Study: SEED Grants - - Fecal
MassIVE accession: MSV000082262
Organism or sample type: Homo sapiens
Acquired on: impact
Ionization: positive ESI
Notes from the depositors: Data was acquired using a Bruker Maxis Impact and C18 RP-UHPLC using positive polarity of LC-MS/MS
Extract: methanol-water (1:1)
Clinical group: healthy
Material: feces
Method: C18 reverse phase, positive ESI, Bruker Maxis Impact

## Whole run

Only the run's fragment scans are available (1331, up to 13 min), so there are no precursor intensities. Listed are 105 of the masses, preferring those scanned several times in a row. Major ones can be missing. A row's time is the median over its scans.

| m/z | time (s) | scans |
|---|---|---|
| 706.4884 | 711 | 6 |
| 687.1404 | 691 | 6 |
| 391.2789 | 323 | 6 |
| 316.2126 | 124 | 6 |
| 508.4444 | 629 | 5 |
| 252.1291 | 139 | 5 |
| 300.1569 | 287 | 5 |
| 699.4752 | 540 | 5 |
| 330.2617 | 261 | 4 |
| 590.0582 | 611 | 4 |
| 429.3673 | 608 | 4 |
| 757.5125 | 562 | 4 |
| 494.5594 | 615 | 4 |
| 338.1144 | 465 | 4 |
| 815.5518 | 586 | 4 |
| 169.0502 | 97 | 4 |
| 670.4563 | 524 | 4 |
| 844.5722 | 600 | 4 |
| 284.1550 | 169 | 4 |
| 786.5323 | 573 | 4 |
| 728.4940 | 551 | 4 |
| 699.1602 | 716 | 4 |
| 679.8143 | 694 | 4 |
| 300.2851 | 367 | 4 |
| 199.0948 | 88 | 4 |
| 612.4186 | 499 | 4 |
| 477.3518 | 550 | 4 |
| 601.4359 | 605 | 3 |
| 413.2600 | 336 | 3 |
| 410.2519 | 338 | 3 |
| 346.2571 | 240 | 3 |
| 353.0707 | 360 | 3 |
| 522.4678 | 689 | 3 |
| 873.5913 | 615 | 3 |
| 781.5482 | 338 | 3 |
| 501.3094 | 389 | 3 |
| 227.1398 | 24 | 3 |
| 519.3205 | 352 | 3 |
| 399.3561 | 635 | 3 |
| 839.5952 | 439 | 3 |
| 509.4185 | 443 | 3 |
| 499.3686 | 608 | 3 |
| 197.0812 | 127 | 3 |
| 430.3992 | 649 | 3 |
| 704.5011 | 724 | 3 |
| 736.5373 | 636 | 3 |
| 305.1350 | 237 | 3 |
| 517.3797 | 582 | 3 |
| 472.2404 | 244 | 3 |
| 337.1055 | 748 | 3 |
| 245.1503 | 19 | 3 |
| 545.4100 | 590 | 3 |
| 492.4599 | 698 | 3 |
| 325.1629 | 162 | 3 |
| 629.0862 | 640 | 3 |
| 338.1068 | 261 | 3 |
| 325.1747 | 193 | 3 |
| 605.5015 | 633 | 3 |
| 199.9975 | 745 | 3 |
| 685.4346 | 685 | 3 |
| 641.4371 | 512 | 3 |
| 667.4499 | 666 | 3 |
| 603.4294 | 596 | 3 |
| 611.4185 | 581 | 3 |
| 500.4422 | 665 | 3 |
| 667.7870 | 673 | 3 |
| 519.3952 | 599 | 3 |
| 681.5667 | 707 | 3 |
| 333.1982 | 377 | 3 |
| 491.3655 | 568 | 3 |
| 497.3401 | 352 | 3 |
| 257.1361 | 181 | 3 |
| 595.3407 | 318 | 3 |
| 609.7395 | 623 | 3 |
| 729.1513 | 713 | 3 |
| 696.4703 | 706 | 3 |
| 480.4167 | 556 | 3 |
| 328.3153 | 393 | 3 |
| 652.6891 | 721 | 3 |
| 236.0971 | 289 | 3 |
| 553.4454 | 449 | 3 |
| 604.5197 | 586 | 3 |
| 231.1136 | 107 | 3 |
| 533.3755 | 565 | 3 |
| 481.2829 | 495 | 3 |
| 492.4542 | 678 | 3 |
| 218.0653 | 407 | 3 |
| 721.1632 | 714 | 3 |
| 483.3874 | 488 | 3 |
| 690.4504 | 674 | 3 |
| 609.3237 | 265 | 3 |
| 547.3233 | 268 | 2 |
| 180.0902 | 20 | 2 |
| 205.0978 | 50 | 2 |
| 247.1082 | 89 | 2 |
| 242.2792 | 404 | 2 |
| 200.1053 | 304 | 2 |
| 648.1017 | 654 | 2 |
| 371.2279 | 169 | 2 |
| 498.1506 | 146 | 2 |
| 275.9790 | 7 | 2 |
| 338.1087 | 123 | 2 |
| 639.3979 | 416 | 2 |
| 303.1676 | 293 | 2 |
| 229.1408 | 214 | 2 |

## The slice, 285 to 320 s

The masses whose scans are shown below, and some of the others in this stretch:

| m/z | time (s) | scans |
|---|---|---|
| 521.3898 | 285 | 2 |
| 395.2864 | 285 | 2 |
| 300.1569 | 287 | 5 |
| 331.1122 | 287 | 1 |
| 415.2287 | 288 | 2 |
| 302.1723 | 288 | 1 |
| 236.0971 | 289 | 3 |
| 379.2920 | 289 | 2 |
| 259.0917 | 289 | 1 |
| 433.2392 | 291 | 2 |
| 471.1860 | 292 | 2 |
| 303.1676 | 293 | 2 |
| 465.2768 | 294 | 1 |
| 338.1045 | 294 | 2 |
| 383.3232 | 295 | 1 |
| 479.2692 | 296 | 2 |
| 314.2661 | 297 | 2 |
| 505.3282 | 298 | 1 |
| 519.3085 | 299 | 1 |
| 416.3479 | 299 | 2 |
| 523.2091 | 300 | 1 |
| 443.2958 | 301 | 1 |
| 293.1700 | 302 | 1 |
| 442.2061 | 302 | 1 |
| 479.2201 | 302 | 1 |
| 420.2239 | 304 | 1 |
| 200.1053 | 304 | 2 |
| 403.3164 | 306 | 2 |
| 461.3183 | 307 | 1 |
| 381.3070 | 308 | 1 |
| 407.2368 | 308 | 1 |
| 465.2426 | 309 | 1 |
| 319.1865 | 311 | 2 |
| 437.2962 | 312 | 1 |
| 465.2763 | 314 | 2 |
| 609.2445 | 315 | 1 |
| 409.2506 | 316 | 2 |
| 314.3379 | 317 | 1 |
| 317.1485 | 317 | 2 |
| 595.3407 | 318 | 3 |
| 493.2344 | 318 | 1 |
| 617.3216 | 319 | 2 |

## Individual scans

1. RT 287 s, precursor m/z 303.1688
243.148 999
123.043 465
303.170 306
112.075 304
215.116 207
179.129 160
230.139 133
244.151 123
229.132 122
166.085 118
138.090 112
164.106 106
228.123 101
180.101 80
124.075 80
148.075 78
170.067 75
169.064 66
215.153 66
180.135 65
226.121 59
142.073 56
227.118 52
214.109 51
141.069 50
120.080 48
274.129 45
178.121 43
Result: Tentative composition C17H23N2O3+.
Peak assignments: m/z 112.075 C6H10NO+; m/z 120.080 C8H10N+; m/z 123.043 C7H7O2+; m/z 124.075 C7H10NO+; m/z 138.090 C8H12NO+; m/z 141.069 C11H9+; m/z 148.075 C9H10NO+; m/z 164.106 C10H14NO+; m/z 166.085 C9H12NO2+; m/z 169.064 C12H9O+; m/z 180.101 C10H14NO2+; m/z 226.121 C15H16NO+ (loss of C2H7NO2); m/z 227.118 C14H15N2O+ (loss of C3H8O2); m/z 229.132 C14H17N2O+ (loss of C3H6O2); m/z 243.148 C15H19N2O+ (loss of C2H4O2); m/z 303.170 precursor

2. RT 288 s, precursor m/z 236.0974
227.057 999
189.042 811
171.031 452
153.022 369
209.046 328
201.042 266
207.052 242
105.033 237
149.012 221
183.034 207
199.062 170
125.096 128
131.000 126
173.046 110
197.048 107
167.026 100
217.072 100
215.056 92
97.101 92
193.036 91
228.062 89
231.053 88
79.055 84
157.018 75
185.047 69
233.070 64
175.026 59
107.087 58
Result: Reads as calcium adduct ion (CaC11H18NO2+).

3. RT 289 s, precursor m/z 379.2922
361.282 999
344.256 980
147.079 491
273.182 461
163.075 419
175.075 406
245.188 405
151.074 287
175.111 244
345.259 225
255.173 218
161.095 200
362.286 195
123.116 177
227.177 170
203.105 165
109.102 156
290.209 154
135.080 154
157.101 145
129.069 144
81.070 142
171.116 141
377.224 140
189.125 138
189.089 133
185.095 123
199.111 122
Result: Tentative composition C22H39N2O3+. This scan alone may not settle the call.
Peak assignments: m/z 81.070 C6H9+; m/z 109.102 C8H13+; m/z 123.116 C9H15+; m/z 129.069 C10H9+; m/z 135.080 C9H11O+; m/z 147.079 C10H11O+; m/z 151.074 C9H11O2+; m/z 157.101 C12H13+; m/z 161.095 C11H13O+; m/z 163.075 C10H11O2+; m/z 171.116 C13H15+; m/z 175.075 C11H11O2+; m/z 175.111 C12H15O+; m/z 185.095 C13H13O+; m/z 189.125 C8H17N2O3+; m/z 203.105 C13H15O2+; m/z 227.177 C12H23N2O2+; m/z 255.173 C13H23N2O3+; m/z 290.209 C18H28NO2+ (loss of C4H11NO)

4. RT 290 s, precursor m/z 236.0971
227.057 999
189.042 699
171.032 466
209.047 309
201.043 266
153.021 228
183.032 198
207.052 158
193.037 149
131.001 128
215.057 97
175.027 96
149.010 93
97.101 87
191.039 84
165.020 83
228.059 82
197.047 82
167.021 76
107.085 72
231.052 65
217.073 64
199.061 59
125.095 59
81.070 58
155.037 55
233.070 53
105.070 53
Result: Reads as calcium adduct ion (CaC11H18NO2+).

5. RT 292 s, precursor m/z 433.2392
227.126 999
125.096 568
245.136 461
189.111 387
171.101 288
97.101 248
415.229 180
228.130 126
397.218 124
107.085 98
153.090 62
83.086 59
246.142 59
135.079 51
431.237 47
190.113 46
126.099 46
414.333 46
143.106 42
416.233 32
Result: Tentative composition C21H37O9+. This scan alone may not settle the call.

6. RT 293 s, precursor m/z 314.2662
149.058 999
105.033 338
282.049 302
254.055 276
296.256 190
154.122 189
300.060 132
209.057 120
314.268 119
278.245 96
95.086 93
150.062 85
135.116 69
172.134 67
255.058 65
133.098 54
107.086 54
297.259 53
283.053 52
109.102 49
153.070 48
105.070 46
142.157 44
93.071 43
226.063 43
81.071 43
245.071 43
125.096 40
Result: Tentative composition C18H36NO3+. This scan alone may not settle the call.

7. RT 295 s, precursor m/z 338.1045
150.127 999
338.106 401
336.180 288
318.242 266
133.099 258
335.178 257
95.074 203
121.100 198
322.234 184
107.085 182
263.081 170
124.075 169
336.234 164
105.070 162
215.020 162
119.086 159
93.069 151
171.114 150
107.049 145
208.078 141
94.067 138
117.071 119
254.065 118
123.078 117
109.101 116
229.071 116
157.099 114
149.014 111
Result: By mass alone: 94.067 C6H8N+.

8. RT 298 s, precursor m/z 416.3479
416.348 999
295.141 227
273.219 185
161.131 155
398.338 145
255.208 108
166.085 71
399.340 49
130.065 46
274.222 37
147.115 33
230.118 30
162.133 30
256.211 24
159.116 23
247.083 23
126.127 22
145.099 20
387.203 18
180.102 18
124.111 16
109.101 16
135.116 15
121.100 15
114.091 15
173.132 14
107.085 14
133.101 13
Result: Neutral losses: H2O to 398.338. By mass alone: 126.127 C8H16N+.

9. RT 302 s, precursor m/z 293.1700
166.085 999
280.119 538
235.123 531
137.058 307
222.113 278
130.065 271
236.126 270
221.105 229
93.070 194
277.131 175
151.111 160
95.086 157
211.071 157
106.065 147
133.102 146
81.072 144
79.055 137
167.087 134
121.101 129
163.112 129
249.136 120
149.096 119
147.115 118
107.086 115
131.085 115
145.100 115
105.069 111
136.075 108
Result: By mass alone: 81.072 C6H9+.

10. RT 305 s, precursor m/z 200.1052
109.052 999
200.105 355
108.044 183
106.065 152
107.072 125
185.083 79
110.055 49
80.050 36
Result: Tentatively 3-(4-methylanilino)phenol, Cc1ccc(Nc2cccc(O)c2)cc1 or a related isomer (C13H13NO, [M+H]+). Likely class: Benzene and substituted derivatives.
Peak assignments: m/z 106.065 C7H8N+ (loss of C6H6O); m/z 108.044 C6H6NO+ (loss of C7H8)

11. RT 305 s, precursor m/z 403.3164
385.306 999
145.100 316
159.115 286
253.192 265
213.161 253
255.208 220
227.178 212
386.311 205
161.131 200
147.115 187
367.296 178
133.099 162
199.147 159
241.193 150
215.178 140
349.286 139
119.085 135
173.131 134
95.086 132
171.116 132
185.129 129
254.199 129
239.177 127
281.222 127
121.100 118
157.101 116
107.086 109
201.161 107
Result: Tentative composition C26H43O3+. This ion alone may not settle the call.

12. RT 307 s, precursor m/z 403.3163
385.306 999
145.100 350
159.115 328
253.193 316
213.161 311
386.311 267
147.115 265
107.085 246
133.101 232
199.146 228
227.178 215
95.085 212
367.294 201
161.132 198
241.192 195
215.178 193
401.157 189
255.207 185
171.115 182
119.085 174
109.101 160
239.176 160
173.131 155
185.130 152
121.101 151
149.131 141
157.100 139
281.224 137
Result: Tentative composition C26H43O3+. This ion alone may not settle the call.

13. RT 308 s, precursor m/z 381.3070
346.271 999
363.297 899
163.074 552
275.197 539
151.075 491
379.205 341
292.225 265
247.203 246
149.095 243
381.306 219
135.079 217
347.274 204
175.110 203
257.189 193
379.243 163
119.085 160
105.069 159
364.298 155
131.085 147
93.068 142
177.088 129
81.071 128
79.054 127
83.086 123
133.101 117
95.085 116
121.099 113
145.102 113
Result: Neutral losses: H2O to 363.297, H2O + NH3 to 346.271. By mass alone: 83.086 C6H11+.

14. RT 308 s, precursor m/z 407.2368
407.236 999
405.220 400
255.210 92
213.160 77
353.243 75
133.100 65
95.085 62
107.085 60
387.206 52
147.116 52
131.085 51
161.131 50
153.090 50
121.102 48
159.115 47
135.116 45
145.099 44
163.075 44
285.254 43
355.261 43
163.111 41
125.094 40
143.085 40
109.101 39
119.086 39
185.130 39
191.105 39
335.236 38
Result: Ranked ion formulas (unconfirmed): C18H35N2O8+ 0.18.

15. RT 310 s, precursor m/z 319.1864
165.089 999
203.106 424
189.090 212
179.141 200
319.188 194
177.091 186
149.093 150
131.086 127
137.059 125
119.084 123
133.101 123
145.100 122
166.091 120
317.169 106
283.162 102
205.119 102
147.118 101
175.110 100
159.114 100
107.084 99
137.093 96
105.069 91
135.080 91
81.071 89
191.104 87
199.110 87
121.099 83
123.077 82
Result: Ranked ion formulas (unconfirmed): C14H27N2O6+ 0.66. Top candidate: [M+H]+ of C14H26N2O6. If C14H27N2O6+: peaks explained: 205.119 C8H17N2O4+, 203.106 C13H15O2+, 199.110 C9H15N2O3+, 191.104 C7H15N2O4+, 179.141 C7H19N2O3+, 177.091 C11H13O2+, 175.110 C7H15N2O3+, 165.089 C5H13N2O4+, 159.114 C7H15N2O2+, 149.093 C5H13N2O3+, 147.118 C11H15+, 145.100 C11H13+, 137.093 C4H13N2O3+, 137.059 C8H9O2+, 135.080 C9H11O+, 133.101 C10H13+, 131.086 C10H11+, 123.077 C3H11N2O3+, 121.099 C4H13N2O2+, 119.084 C4H11N2O2+, 105.069 C8H9+, 81.071 C6H9+.

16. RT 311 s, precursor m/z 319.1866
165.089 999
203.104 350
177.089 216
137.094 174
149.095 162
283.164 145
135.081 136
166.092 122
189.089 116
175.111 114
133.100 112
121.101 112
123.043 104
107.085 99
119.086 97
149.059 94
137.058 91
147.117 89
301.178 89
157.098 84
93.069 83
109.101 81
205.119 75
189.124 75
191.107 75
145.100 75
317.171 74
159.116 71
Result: Neutral losses: 2 H2O to 283.164. Ranked ion formulas (unconfirmed): C14H27N2O6+ 0.58. Top candidate: [M+H]+ of C14H26N2O6. If C14H27N2O6+: assigned ions: 301.178 C14H25N2O5+, 283.164 C14H23N2O4+, 205.119 C8H17N2O4+, 203.104 C8H15N2O4+, 191.107 C12H15O2+, 189.124 C8H17N2O3+, 189.089 C7H13N2O4+, 177.089 C6H13N2O4+, 175.111 C12H15O+, 165.089 C5H13N2O4+, 159.116 C12H15+, 157.098 C7H13N2O2+, 149.095 C10H13O+, 149.059 C9H9O2+, 147.117 C11H15+, 145.100 C11H13+, 137.094 C4H13N2O3+, 137.058 C3H9N2O4+, 135.081 C9H11O+, 133.100 C10H13+, 123.043 C7H7O2+, 121.101 C9H13+, 119.086 C9H11+, 109.101 C8H13+, 107.085 C8H11+, 93.069 C7H9+.

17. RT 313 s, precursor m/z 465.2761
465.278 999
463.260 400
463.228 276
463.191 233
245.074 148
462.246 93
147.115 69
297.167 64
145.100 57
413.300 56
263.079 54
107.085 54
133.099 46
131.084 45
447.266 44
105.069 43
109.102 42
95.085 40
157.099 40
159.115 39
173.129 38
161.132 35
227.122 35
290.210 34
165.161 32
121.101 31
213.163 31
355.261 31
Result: Neutral losses: H2O to 447.266.

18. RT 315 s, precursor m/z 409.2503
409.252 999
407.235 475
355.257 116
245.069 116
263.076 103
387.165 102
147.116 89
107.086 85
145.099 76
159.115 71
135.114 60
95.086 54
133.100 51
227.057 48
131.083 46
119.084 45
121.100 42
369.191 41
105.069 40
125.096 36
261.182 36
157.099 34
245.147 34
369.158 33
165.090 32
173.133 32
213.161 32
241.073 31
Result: Ranked ion formulas (unconfirmed): C25H33N2O3+ 0.14.

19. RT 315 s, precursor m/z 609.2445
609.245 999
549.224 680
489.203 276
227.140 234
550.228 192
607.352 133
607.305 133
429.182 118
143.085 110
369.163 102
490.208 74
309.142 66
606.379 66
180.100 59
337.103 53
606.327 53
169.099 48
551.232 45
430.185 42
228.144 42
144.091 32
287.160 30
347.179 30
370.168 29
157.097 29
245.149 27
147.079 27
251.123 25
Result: Neutral losses: C2H4O2 to 549.224, C6H12O6 to 429.182.

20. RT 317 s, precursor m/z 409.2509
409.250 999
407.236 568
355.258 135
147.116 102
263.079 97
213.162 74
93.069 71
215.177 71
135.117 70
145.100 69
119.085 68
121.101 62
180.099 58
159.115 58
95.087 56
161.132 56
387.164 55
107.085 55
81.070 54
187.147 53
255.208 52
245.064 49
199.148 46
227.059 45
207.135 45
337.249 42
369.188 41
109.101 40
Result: By mass alone: 95.087 C7H11+. Ranked ion formulas (unconfirmed): C22H37N2O3S+ 0.14.

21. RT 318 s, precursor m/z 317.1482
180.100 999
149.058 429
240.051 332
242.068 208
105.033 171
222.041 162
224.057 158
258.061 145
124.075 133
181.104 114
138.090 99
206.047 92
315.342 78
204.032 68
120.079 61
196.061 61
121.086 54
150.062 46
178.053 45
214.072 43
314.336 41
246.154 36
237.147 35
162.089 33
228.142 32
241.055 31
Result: Tentative composition C17H21N2O4+. This spectrum alone may not be enough to confirm it.

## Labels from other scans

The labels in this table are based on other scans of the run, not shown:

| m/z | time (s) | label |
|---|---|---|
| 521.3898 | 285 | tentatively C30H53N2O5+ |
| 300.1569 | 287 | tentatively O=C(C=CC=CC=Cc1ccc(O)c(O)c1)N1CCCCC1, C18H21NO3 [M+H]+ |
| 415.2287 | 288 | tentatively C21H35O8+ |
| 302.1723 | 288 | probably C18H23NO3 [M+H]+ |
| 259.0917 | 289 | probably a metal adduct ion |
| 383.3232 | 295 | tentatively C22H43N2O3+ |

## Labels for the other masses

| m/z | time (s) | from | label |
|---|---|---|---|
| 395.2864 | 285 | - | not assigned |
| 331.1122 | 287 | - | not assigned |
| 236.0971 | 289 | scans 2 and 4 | probably a calcium adduct ion |
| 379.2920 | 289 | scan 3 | tentatively C22H39N2O3+ |
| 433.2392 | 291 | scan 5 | tentatively C21H37O9+ |
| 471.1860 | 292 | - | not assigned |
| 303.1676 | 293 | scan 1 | tentatively C17H23N2O3+ |
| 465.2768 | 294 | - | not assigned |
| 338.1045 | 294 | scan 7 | not assigned |
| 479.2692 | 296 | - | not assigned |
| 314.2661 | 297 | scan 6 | tentatively C18H36NO3+ |
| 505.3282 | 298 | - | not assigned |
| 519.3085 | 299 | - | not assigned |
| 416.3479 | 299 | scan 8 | not assigned |
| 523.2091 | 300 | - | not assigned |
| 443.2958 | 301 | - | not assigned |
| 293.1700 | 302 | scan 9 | not assigned |
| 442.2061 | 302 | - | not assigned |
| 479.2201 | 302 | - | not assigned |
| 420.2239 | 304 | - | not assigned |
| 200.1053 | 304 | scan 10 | tentatively 3-(4-methylanilino)phenol or an isomer, C13H13NO [M+H]+ |
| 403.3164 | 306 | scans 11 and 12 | tentatively C26H43O3+ |
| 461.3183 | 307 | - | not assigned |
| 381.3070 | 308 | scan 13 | not assigned |
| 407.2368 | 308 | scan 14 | not assigned |
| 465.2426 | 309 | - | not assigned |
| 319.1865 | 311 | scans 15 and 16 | not assigned |
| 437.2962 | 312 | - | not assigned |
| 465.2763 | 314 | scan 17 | not assigned |
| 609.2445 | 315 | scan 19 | not assigned |
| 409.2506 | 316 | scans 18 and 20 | not assigned |
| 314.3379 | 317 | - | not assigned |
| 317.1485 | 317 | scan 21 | tentatively C17H21N2O4+ |
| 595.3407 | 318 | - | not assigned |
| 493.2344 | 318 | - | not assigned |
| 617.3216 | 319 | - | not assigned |